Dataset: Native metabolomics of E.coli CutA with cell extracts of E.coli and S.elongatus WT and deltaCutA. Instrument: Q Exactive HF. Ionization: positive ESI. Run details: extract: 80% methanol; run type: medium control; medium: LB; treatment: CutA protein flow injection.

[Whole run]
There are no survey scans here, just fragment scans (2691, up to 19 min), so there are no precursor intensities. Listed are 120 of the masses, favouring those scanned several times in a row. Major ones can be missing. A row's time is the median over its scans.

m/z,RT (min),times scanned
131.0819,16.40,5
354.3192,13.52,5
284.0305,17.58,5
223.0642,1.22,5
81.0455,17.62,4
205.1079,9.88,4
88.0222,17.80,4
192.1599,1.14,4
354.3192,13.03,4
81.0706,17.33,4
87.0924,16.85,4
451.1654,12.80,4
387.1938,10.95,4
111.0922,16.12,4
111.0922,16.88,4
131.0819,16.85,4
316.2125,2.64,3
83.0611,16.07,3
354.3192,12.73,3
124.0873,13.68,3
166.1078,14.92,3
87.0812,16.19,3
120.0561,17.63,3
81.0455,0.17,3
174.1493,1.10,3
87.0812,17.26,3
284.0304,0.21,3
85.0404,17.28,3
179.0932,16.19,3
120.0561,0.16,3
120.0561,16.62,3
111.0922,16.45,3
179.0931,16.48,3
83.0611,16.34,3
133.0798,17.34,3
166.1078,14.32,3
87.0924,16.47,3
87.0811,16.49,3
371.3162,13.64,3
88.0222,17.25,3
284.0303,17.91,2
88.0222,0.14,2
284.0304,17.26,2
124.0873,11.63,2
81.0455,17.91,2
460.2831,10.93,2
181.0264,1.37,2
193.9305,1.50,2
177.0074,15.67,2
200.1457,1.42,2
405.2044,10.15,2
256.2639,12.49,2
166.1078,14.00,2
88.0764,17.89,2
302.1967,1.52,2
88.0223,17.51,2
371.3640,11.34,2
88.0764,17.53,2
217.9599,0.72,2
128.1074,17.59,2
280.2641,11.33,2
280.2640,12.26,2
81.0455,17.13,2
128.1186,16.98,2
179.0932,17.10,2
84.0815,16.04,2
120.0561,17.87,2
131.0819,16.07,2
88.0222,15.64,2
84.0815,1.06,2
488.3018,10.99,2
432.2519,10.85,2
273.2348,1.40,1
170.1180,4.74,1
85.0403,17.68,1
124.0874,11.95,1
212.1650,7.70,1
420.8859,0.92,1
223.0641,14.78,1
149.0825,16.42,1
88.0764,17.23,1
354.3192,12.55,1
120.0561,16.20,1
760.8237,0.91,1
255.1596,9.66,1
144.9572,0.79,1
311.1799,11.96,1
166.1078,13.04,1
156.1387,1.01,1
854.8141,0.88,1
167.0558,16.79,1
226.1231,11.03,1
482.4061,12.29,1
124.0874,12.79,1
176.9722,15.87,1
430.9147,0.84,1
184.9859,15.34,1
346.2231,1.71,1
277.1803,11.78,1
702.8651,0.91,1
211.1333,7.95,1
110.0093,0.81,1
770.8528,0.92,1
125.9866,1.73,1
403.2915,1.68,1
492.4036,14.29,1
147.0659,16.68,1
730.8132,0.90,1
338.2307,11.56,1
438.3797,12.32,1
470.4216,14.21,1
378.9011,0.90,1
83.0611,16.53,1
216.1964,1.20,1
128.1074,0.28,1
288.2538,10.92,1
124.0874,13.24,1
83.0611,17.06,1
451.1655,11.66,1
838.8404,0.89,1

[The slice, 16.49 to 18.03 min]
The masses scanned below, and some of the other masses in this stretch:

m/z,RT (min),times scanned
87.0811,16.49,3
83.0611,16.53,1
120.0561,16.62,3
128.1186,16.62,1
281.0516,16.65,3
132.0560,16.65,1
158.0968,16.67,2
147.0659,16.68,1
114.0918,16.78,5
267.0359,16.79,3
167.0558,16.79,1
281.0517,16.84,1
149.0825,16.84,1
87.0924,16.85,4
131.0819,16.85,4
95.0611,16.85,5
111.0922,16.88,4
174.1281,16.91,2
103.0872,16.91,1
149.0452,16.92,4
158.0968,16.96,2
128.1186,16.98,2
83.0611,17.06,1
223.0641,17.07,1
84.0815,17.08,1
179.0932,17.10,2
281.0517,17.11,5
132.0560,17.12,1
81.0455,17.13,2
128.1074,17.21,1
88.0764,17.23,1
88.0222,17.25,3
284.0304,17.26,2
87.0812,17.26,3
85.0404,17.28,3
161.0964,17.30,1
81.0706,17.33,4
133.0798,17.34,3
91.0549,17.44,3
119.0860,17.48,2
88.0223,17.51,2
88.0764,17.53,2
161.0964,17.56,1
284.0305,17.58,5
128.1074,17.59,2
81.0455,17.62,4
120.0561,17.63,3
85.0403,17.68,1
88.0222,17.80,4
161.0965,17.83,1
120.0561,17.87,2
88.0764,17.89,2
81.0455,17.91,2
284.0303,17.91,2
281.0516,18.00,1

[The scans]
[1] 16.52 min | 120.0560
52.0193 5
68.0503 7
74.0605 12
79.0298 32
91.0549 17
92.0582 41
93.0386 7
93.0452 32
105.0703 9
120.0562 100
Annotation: Composition C6H6N3+; not identified further.

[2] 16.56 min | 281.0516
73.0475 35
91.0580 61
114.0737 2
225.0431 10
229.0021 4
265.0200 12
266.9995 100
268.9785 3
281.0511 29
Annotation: Reads as siloxane background ion.

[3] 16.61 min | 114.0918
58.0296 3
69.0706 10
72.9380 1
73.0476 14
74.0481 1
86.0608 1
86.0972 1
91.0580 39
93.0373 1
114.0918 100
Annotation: Composition C6H12NO+; not identified further.

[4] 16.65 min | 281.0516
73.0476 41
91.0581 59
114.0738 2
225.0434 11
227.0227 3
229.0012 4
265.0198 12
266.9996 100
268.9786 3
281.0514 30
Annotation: Reads as siloxane background ion.

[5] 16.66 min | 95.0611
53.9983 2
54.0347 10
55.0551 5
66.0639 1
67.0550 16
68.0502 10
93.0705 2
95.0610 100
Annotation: Composition C5H7N2+; not identified further.
Annotated peaks: 54.0347 = C3H4N+ (loss of C2H3N); 55.0551 = C4H7+ (loss of CN2); 68.0502 = C4H6N+ (loss of HCN); 95.0610 = C5H7N2+ precursor

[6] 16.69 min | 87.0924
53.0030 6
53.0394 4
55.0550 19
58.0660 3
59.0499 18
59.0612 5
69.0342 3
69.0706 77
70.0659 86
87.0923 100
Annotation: C4H11N2+; most likely C4H10N2 as [M+H]+. No structure assigned.

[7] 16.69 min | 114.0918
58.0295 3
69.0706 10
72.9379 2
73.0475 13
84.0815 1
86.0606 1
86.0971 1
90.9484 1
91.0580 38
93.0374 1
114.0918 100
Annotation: Composition C6H12NO+; not identified further.

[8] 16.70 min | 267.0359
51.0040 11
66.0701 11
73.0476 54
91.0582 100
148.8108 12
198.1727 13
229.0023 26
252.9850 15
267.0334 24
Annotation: Reads as metal adduct ion. A better scan would help confirm this.

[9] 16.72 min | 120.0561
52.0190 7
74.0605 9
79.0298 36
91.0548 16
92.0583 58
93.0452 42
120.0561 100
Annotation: Composition C6H6N3+; not identified further.
Annotated peaks: 52.0190 = C3H2N+ (loss of C3H4N2); 79.0298 = C4H3N2+ (loss of C2H3N); 93.0452 = C5H5N2+ (loss of HCN); 120.0561 = C6H6N3+ precursor

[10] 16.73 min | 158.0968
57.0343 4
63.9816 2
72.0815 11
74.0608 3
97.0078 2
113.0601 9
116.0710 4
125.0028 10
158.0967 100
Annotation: Ion formula probably C11H12N+. Possibly formed in the source.

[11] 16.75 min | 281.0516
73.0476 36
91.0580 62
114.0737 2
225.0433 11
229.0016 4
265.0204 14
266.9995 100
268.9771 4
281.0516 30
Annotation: Reads as siloxane background ion.

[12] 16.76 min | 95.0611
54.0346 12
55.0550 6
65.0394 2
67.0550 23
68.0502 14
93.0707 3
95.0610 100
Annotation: Composition C5H7N2+; not identified further.
Annotated peaks: 54.0346 = C3H4N+ (loss of C2H3N); 55.0550 = C4H7+ (loss of CN2); 68.0502 = C4H6N+ (loss of HCN); 95.0610 = C5H7N2+ precursor

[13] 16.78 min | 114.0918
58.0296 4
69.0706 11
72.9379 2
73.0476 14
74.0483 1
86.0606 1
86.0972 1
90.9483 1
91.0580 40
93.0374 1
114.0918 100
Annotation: Composition C6H12NO+; not identified further.

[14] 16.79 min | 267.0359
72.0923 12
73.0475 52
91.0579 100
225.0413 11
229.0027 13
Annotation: Reads as metal adduct ion. A better scan would help confirm this.

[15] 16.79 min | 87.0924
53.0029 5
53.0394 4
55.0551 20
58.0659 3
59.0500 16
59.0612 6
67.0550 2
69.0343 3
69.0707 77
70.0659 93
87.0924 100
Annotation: C4H11N2+; most likely C4H10N2 as [M+H]+. No structure assigned.

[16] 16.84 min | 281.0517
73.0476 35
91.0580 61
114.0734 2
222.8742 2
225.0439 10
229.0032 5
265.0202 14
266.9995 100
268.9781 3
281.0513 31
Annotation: Reads as siloxane background ion.

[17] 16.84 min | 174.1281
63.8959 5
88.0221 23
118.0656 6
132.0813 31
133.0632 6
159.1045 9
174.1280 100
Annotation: C12H16N+; most likely C12H15N as [M+H]+. No structure assigned.
Structure candidates for C12H15N [M+H]+, most likely first: 2,2,4-Trimethyl-1,2-dihydroquinoline, CC1=CC(C)(C)Nc2ccccc21: 0.50; none of these: 0.50
Annotated peaks: 118.0656 = C8H8N+ (loss of C4H8); 132.0813 = C9H10N+ (loss of C3H6); 159.1045 = C11H13N+•; 174.1280 = C12H16N+ precursor

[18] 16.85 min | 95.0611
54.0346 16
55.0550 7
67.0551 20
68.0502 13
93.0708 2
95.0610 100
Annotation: Composition C5H7N2+; not identified further.
Annotated peaks: 54.0346 = C3H4N+ (loss of C2H3N); 55.0550 = C4H7+ (loss of CN2); 68.0502 = C4H6N+ (loss of HCN); 95.0610 = C5H7N2+ precursor

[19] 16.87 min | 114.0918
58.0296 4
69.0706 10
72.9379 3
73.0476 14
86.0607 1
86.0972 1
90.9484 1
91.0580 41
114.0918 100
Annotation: Composition C6H12NO+; not identified further.

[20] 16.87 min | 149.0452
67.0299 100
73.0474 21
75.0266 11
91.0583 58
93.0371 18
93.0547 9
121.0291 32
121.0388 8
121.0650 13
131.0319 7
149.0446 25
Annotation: Fragments with one fitting formula: 93.0547 C3H9O3+, 67.0299 C3H3N2+. No confident formula. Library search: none.

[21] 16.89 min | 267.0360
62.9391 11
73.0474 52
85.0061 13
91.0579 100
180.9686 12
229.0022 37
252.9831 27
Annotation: Reads as metal adduct ion. A better scan would help confirm this.

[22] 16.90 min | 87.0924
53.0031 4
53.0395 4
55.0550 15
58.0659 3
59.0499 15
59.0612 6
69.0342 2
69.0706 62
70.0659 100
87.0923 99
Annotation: C4H11N2+; most likely C4H10N2 as [M+H]+. No structure assigned.
Structure candidates for C4H10N2 [M+H]+, most likely first: 3-methylcyclopropane-1,2-diamine, CC1C(N)C1N: 0.06; 2-methylpropanimidamide, CC(C)C(=N)N: 0.03; 1-Aminopyrrolidine, NN1CCCC1: 0.03; none of these: 0.88
Annotated peaks: 59.0612 = C2H7N2+ (loss of C2H4); 70.0659 = C4H8N+ (loss of NH3); 87.0923 = C4H11N2+ precursor

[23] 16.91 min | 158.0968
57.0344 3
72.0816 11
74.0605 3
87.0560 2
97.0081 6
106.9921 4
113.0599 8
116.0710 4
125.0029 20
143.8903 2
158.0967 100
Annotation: No confident formula. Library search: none.

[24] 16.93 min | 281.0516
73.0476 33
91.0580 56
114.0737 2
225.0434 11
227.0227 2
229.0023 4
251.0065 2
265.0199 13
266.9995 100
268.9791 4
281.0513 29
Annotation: Reads as siloxane background ion.

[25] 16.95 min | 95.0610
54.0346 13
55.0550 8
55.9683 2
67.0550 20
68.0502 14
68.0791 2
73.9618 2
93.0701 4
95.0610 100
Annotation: Composition C5H7N2+; not identified further.
Annotated peaks: 54.0346 = C3H4N+ (loss of C2H3N); 55.0550 = C4H7+ (loss of CN2); 68.0502 = C4H6N+ (loss of HCN); 95.0610 = C5H7N2+ precursor

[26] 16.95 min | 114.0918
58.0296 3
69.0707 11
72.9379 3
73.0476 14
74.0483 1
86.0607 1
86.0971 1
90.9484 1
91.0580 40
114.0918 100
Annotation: Composition C6H12NO+; not identified further.

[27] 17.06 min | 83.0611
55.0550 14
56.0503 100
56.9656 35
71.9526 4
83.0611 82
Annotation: Neutral losses: HCN to 56.0503. Fragments with one fitting formula: 56.0503 C3H6N+, 55.0550 C4H7+. No confident formula. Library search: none.

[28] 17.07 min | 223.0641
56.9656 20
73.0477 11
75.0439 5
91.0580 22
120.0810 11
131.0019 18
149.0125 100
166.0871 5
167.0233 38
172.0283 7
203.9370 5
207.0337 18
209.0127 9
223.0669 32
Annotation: Fragments with one fitting formula: 120.0810 C8H10N+, 75.0439 C3H7O2+. No confident formula. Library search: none.

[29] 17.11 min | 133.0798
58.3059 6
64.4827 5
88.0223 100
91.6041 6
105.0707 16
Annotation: C5H13N2S+; most likely C5H12N2S as [M+H]+. No structure assigned. Class: Thioureas.
Structure candidates for C5H12N2S [M+H]+, most likely first: Tetramethylthiourea, CN(C)C(=S)N(C)C: 0.43; none of these: 0.57
Annotated peaks: 88.0223 = C3H6NS+ (loss of C2H7N)

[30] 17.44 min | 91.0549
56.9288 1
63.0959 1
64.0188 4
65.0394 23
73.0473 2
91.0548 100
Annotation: Fragments with one fitting formula: 65.0394 C5H5+. No confident formula. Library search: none.

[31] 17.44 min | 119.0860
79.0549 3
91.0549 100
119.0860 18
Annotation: Ion formula probably C9H11+.
Annotated peaks: 91.0549 = C7H7+ (loss of C2H4); 119.0860 = C9H11+ precursor

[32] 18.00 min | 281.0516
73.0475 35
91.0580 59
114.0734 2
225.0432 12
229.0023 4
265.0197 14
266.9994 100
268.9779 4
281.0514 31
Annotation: Reads as siloxane background ion.

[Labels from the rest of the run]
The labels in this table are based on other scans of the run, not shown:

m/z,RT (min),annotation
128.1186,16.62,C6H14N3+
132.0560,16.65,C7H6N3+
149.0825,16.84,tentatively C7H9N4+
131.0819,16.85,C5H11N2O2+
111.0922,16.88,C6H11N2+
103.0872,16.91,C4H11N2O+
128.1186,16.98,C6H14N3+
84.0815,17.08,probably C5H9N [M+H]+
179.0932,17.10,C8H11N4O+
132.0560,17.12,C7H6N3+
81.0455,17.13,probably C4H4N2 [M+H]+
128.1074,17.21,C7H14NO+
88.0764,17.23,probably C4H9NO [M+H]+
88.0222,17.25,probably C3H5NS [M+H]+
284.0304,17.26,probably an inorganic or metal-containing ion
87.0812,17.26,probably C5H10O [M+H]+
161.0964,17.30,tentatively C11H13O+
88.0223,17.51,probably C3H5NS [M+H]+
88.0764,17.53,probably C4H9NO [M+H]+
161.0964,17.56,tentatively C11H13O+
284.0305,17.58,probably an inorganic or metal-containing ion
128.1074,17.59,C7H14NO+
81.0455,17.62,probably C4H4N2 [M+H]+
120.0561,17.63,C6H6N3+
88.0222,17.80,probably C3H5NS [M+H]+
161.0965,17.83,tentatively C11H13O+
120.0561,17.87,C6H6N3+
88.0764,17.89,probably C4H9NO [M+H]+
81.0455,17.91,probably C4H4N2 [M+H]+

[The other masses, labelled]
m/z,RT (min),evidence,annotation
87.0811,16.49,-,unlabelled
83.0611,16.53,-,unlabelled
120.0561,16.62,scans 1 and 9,probably C6H6N3+
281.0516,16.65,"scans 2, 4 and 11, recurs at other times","probably a siloxane background ion (perhaps background, or a peak's tail)"
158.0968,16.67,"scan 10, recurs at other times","tentatively C11H12N+ (perhaps background, or a peak's tail)"
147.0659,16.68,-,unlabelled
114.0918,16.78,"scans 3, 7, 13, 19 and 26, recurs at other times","probably C6H12NO+ (perhaps background, or a peak's tail)"
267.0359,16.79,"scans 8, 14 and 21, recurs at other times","probably a metal adduct ion (perhaps background, or a peak's tail)"
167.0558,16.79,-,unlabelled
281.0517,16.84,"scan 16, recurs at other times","probably a siloxane background ion (perhaps background, or a peak's tail)"
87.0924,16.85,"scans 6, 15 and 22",probably C4H10N2 [M+H]+
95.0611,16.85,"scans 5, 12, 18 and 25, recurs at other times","C5H7N2+ (perhaps background, or a peak's tail)"
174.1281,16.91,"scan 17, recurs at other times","probably C12H15N [M+H]+ (perhaps background, or a peak's tail)"
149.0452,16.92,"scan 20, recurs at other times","unlabelled (perhaps background, or a peak's tail)"
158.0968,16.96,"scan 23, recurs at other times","unlabelled (perhaps background, or a peak's tail)"
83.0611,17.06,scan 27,unlabelled
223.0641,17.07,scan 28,unlabelled
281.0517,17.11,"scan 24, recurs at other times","probably a siloxane background ion (perhaps background, or a peak's tail)"
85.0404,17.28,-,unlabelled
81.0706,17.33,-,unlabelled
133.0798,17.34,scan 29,probably C5H12N2S [M+H]+
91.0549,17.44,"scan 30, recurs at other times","unlabelled (perhaps background, or a peak's tail)"
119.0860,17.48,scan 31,tentatively C9H11+
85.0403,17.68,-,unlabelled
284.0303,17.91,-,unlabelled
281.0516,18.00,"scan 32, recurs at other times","probably a siloxane background ion (perhaps background, or a peak's tail)"